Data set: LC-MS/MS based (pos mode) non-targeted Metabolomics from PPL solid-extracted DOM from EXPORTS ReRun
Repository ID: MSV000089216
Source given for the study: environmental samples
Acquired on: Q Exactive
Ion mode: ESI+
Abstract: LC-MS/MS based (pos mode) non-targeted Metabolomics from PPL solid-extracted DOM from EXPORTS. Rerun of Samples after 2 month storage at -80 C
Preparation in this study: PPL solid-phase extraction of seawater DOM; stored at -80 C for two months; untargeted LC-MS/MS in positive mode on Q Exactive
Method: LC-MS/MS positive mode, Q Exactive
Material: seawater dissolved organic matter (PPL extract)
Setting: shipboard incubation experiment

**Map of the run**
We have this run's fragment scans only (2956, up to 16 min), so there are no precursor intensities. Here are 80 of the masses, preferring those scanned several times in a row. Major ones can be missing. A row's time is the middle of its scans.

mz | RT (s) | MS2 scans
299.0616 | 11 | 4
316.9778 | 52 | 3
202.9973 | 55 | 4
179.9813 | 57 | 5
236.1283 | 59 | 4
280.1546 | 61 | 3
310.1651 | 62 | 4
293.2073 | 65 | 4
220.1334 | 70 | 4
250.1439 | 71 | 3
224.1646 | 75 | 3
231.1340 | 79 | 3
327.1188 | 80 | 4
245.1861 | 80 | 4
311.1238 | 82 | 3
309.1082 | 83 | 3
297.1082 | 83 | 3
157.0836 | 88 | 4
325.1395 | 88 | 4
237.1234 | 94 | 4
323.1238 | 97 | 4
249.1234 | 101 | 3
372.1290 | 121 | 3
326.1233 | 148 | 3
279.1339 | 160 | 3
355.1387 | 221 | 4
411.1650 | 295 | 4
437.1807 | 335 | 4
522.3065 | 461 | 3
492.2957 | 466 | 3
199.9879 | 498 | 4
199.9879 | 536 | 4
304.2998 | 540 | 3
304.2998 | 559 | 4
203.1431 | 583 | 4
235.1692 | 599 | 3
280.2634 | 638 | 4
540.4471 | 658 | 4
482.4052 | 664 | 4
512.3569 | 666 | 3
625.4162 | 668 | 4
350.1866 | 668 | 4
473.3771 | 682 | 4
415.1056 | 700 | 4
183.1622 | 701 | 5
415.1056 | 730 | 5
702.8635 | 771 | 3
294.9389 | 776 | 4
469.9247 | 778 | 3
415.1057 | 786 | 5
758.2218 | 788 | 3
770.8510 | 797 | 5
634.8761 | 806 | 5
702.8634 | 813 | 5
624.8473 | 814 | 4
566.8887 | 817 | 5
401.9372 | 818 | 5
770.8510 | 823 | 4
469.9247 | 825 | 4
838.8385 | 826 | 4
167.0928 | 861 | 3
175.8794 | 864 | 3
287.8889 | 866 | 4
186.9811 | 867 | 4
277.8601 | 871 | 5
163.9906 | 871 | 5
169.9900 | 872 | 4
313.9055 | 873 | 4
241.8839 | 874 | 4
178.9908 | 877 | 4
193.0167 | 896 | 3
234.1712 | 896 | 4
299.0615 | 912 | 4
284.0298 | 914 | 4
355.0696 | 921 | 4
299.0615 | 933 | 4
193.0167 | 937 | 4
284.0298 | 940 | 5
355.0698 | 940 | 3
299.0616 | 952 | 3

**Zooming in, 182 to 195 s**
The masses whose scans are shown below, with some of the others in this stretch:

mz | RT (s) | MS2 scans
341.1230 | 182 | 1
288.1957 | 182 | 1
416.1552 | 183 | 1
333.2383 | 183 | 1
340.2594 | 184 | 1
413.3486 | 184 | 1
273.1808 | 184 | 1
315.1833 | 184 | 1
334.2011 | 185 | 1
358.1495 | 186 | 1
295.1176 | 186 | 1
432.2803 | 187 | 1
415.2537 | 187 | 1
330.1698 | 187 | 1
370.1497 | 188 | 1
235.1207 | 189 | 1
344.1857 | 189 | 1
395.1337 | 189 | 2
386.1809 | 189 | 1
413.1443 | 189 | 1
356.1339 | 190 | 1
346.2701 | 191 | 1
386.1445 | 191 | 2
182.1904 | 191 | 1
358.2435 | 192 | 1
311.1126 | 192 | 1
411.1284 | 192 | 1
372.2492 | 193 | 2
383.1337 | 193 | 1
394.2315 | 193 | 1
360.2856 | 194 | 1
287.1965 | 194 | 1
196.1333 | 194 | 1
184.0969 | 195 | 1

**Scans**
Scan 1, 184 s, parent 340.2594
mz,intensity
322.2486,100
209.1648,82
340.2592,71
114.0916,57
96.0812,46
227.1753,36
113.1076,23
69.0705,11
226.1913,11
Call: Composition C18H34N3O3+; not identified further. Confidence 0.99. Class: Lactams.
Peak assignments:
- 340.2592 = C18H34N3O3+ (precursor)
- 227.1753 = C12H23N2O2+
- 226.1913 = C12H24N3O+
- 209.1648 = C12H21N2O+
- 114.0916 = C6H12NO+
- 113.1076 = C6H13N2+
- 96.0812 = C6H10N+
- 69.0705 = C5H9+

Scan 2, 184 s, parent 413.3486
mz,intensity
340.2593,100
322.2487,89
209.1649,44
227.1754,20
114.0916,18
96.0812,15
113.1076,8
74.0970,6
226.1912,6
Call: Candidate ion formulas, none certain: C22H45N4O3+, score 0.61. If right, neutral C22H44N4O3, [M+H]+. If C22H45N4O3+: peaks explained: 340.2593 C18H34N3O3+, 227.1754 C12H23N2O2+, 226.1912 C12H24N3O+, 209.1649 C12H21N2O+, 114.0916 C6H12NO+, 113.1076 C6H13N2+, 96.0812 C6H10N+, 74.0970 C4H12N+.

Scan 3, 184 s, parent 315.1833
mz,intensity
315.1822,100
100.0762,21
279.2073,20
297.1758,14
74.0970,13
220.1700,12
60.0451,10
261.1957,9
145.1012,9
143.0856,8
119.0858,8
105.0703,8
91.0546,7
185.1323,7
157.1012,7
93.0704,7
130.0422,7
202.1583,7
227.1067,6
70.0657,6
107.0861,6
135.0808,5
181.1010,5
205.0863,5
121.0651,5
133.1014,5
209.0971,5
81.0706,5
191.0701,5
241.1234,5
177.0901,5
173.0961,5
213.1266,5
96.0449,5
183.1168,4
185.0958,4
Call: Mass differences fit HCl to 279.2073. Low-mass fragments fit 157.1012 C12H13+, 145.1012 C11H13+, 143.0856 C11H11+, 135.0808 C9H11O+, 133.1014 C10H13+, 121.0651 C8H9O+, 119.0858 C9H11+, 107.0861 C8H11+, 105.0703 C8H9+, 100.0762 C5H10NO+, 96.0449 C5H6NO+, 93.0704 C7H9+, 91.0546 C7H7+, 81.0706 C6H9+, 74.0970 C4H12N+, 70.0657 C4H8N+, 60.0451 C2H6NO+. Possible markers: 91.0546 (benzyl or tropylium), 70.0657 (proline immonium).

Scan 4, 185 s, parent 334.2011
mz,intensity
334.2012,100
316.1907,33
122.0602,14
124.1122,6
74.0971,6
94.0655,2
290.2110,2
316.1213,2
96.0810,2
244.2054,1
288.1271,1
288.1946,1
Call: Ion C19H28NO4+, likely [M+H]+ of C19H27NO4; structure open. Confidence 0.75.
Peak assignments:
- 334.2012 = C19H28NO4+ (precursor)
- 316.1907 = C19H26NO3+ loss of H2O
- 124.1122 = C8H14N+
- 122.0602 = C7H8NO+
- 96.0810 = C6H10N+
- 94.0655 = C6H8N+
- 74.0971 = C4H12N+

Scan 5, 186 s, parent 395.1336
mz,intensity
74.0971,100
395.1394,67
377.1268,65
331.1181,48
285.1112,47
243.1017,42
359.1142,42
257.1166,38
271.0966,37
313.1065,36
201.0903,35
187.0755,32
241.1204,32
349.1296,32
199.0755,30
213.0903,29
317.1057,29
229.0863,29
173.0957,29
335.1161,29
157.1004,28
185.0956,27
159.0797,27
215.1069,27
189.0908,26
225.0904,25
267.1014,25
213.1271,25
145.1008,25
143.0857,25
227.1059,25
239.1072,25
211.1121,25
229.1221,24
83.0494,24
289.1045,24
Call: Best ion formula, uncertain: C19H23O9+. This ion alone may not settle the call. Confidence 0.78.
Peak assignments:
- 395.1394 = C19H23O9+ (precursor)
- 359.1142 = C19H19O7+ loss of 2 H2O
- 349.1296 = C18H21O7+ loss of CH2O2
- 331.1181 = C18H19O6+ loss of CH2O2 + H2O
- 271.0966 = C16H15O4+
- 267.1014 = C17H15O3+
- 243.1017 = C15H15O3+
- 239.1072 = C16H15O2+
- 229.1221 = C15H17O2+
- 229.0863 = C14H13O3+
- 215.1069 = C14H15O2+
- 213.1271 = C15H17O+
- 211.1121 = C15H15O+
- 199.0755 = C13H11O2+
- 189.0908 = C12H13O2+
- 187.0755 = C12H11O2+
- 185.0956 = C13H13O+
- 173.0957 = C12H13O+
- 145.1008 = C11H13+
- 143.0857 = C11H11+
- 83.0494 = C5H7O+

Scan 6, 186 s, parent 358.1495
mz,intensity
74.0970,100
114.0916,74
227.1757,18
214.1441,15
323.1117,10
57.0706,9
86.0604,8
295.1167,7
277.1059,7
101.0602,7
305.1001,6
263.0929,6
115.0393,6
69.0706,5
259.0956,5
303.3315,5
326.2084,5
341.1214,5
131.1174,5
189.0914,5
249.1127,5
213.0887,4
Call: Candidate ion formulas, none certain: C16H24NO8+, score 0.73. If C16H24NO8+: fragments: 263.0929 C14H15O5+, 249.1127 C14H17O4+, 214.1441 C11H20NO3+, 189.0914 C12H13O2+, 115.0393 C5H7O3+, 101.0602 C5H9O2+, 69.0706 C5H9+, 57.0706 C4H9+.

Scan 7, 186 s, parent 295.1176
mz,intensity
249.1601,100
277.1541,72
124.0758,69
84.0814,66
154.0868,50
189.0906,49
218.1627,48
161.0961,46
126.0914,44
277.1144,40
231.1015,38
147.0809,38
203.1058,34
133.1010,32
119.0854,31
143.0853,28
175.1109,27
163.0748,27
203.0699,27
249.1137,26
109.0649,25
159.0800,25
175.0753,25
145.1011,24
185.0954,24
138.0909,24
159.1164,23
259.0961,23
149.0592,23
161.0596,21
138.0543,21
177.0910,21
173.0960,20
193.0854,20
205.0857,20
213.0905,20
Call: Mass differences fit CH2O2 to 249.1137, CH2O2 + H2O to 231.1015, C5H8O4 to 163.0748, C6H8O6 to 119.0854. Low-mass fragments fit 161.0961 C11H13O+, 154.0868 C8H12NO2+, 145.1011 C11H13+, 133.1010 C10H13+, 126.0914 C7H12NO+, 124.0758 C7H10NO+, 119.0854 C9H11+, 109.0649 C7H9O+, 84.0814 C5H10N+. Possible markers: 84.0814 (lysine or pipecolate immonium).

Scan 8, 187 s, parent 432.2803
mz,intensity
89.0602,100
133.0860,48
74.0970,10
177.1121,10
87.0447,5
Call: [M+NH4]+ of C18H38O10, probably Nonaethylene glycol, OCCOCCOCCOCCOCCOCCOCCOCCOCCO. Confidence 0.87. Class: Organooxygen compounds.
Ranked candidates for C18H38O10 [M+NH4]+:
- 0.87 Nonaethylene glycol, OCCOCCOCCOCCOCCOCCOCCOCCOCCO
- 0.13 none of these
Peak assignments:
- 177.1121 = C8H17O4+
- 133.0860 = C6H13O3+
- 89.0602 = C4H9O2+
- 87.0447 = C4H7O2+

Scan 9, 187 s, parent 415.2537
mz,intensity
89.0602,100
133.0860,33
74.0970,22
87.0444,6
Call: Comes out with scan 8, and together they fit one molecule, C18H38O10, as [M+NH4]+ there and [M+H]+ here. Tentatively Nonaethylene glycol, OCCOCCOCCOCCOCCOCCOCCOCCOCCO (C18H38O10, [M+H]+). Confidence 0.60. Class: Organooxygen compounds.
Ranked candidates for C18H38O10 [M+H]+:
- 0.60 Nonaethylene glycol, OCCOCCOCCOCCOCCOCCOCCOCCOCCO
- 0.40 none of these
Peak assignments:
- 133.0860 = C6H13O3+
- 89.0602 = C4H9O2+
- 87.0444 = C4H7O2+

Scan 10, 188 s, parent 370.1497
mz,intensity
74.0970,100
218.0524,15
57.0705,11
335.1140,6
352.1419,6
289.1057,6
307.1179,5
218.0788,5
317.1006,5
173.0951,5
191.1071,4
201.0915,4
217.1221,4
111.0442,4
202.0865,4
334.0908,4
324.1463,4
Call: Best ion formula, uncertain: C17H24NO8+. Confidence 0.81.
Peak assignments:
- 335.1140 = C17H19O7+ loss of H2O + NH3
- 307.1179 = C16H19O6+ loss of CH5NO2
- 217.1221 = C14H17O2+
- 202.0865 = C12H12NO2+
- 201.0915 = C13H13O2+
- 191.1071 = C12H15O2+
- 111.0442 = C6H7O2+
- 74.0970 = C4H12N+
- 57.0705 = C4H9+

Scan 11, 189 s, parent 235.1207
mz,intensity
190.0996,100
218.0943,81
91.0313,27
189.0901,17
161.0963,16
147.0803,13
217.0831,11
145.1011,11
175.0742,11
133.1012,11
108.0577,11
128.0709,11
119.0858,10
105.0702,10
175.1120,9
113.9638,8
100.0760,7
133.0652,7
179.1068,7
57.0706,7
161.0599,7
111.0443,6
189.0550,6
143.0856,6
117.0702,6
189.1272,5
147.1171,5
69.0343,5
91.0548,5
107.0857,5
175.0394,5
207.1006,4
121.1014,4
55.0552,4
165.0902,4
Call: Best ion formula, uncertain: C10H20ClN2O2+. This ion alone may not settle the call. Confidence 0.55.
Peak assignments:
- 218.0943 = C10H17ClNO2+ loss of NH3
- 190.0996 = C9H17ClNO+ loss of CH3NO
- 133.1012 = C10H13+
- 128.0709 = C6H10NO2+
- 121.1014 = C9H13+
- 119.0858 = C9H11+
- 117.0702 = C9H9+
- 111.0443 = C6H7O2+
- 108.0577 = C4H11ClN+
- 107.0857 = C8H11+
- 105.0702 = C8H9+
- 100.0760 = C5H10NO+
- 91.0548 = C7H7+
- 91.0313 = C4H8Cl+
- 69.0343 = C4H5O+
- 57.0706 = C4H9+
- 55.0552 = C4H7+

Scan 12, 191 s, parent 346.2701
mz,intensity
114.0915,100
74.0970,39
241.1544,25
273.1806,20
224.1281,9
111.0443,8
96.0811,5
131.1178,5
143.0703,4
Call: Candidate ion formulas, none certain: C17H36N3O4+, score 0.73. If C17H36N3O4+: assigned ions: 143.0703 C7H11O3+, 131.1178 C6H15N2O+, 114.0915 C6H12NO+, 111.0443 C6H7O2+, 96.0811 C6H10N+, 74.0970 C4H12N+.

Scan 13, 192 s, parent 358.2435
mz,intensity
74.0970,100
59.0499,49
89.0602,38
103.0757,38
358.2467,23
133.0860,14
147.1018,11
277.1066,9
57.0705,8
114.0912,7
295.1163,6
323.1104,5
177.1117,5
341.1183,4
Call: Best ion formula, uncertain: C15H36NO8+. Confidence 0.86. Class: Organooxygen compounds.
Peak assignments:
- 358.2467 = C15H36NO8+ (precursor)
- 177.1117 = C8H17O4+
- 147.1018 = C7H15O3+
- 133.0860 = C6H13O3+
- 103.0757 = C5H11O2+
- 89.0602 = C4H9O2+
- 59.0499 = C3H7O+
- 57.0705 = C4H9+

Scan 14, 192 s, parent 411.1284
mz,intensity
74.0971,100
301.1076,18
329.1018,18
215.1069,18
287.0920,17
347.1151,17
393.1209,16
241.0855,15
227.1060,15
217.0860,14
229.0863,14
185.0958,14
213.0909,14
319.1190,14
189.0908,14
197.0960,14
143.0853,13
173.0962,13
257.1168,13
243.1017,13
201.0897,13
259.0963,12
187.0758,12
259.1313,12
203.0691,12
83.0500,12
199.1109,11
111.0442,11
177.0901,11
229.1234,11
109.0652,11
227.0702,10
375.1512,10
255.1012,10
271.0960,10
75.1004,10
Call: Best ion formula, uncertain: C19H23O10+. Confidence 0.84.
Peak assignments:
- 329.1018 = C18H17O6+
- 319.1190 = C17H19O6+ loss of C2H4O4
- 301.1076 = C17H17O5+
- 287.0920 = C16H15O5+
- 259.0963 = C15H15O4+
- 243.1017 = C15H15O3+
- 229.1234 = C15H17O2+
- 229.0863 = C14H13O3+
- 227.0702 = C14H11O3+
- 217.0860 = C13H13O3+
- 215.1069 = C14H15O2+
- 213.0909 = C14H13O2+
- 197.0960 = C14H13O+
- 189.0908 = C12H13O2+
- 187.0758 = C12H11O2+
- 185.0958 = C13H13O+
- 173.0962 = C12H13O+
- 143.0853 = C11H11+
- 111.0442 = C6H7O2+
- 109.0652 = C7H9O+
- 83.0500 = C5H7O+

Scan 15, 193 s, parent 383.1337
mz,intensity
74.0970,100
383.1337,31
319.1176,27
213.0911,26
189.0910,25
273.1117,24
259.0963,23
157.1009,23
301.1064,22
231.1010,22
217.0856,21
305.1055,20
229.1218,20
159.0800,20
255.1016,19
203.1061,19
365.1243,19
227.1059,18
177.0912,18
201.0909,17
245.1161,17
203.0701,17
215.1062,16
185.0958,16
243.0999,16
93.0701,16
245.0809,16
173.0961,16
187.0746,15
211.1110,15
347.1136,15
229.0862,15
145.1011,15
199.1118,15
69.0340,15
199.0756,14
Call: Ion C18H23O9+, likely [M+H]+ of C18H22O9; structure open. Confidence 0.94.
Peak assignments:
- 383.1337 = C18H23O9+ (precursor)
- 365.1243 = C18H21O8+ loss of H2O
- 347.1136 = C18H19O7+ loss of 2 H2O
- 319.1176 = C17H19O6+ loss of CH2O2 + H2O
- 259.0963 = C15H15O4+
- 255.1016 = C16H15O3+
- 245.0809 = C14H13O4+
- 229.0862 = C14H13O3+
- 217.0856 = C13H13O3+
- 213.0911 = C14H13O2+
- 203.0701 = C12H11O3+
- 201.0909 = C13H13O2+
- 199.1118 = C14H15O+
- 199.0756 = C13H11O2+
- 189.0910 = C12H13O2+
- 185.0958 = C13H13O+
- 177.0912 = C11H13O2+
- 173.0961 = C12H13O+
- 159.0800 = C11H11O+
- 157.1009 = C12H13+
- 145.1011 = C11H13+
- 93.0701 = C7H9+
- 69.0340 = C4H5O+

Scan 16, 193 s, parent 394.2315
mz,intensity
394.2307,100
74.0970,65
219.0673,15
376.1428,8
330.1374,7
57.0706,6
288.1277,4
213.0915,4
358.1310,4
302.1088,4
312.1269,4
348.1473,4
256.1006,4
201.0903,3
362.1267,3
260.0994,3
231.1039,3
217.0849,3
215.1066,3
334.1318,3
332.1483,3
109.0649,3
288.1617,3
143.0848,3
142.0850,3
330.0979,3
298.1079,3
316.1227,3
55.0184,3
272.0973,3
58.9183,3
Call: Ion C18H33N3NaO5+, likely [M+Na]+ of C18H33N3O5; structure open. This ion alone may not settle the call. Confidence 0.79.
Peak assignments:
- 394.2307 = C18H33N3NaO5+ (precursor)
- 217.0849 = C11H14NaO3+
- 215.1066 = C14H15O2+
- 213.0915 = C14H13O2+
- 142.0850 = C5H13NNaO2+
- 109.0649 = C7H9O+
- 74.0970 = C4H12N+
- 57.0706 = C4H9+
- 55.0184 = C3H3O+

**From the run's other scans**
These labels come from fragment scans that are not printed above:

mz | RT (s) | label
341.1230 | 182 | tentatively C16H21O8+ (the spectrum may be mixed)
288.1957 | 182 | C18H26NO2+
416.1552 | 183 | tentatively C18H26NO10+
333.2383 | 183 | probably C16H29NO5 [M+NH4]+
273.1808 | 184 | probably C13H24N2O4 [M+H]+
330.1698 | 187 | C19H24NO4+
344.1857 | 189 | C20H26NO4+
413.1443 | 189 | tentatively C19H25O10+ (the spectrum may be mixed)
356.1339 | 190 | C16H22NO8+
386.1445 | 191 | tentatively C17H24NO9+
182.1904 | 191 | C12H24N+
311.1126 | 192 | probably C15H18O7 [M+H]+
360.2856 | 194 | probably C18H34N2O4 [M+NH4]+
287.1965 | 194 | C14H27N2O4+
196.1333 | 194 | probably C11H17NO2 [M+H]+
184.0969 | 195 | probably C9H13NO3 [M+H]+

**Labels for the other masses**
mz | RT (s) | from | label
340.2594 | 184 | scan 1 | C18H34N3O3+
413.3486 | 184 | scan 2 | no label
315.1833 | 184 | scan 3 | no label
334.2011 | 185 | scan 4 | probably C19H27NO4 [M+H]+
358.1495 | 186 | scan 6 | no label
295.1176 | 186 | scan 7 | no label
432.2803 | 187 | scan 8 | likely Nonaethylene glycol, C18H38O10 [M+NH4]+, usually a lab contaminant
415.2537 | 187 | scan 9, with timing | probably [M+H]+ of the molecule that gives 432.2803 (likely Nonaethylene glycol), usually a lab contaminant
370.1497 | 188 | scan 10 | tentatively C17H24NO8+
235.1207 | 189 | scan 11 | tentatively C10H20ClN2O2+
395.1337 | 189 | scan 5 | tentatively C19H23O9+
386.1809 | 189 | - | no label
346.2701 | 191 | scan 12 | no label
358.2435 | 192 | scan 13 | tentatively C15H36NO8+
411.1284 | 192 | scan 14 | tentatively C19H23O10+
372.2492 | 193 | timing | probably [M+H]+ of the molecule that gives 394.2315 (C18H33N3O5)
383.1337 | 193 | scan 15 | probably C18H22O9 [M+H]+
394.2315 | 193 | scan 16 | probably C18H33N3O5 [M+Na]+

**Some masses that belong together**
- At 187 s, 2 masses probably come from one molecule, likely Nonaethylene glycol (C18H38O10), usually a lab contaminant: 432.2803 [M+NH4]+ and 415.2537 [M+H]+.
- At 193 s, 2 masses probably come from one molecule, C18H33N3O5: 394.2315 [M+Na]+ and 372.2492 [M+H]+.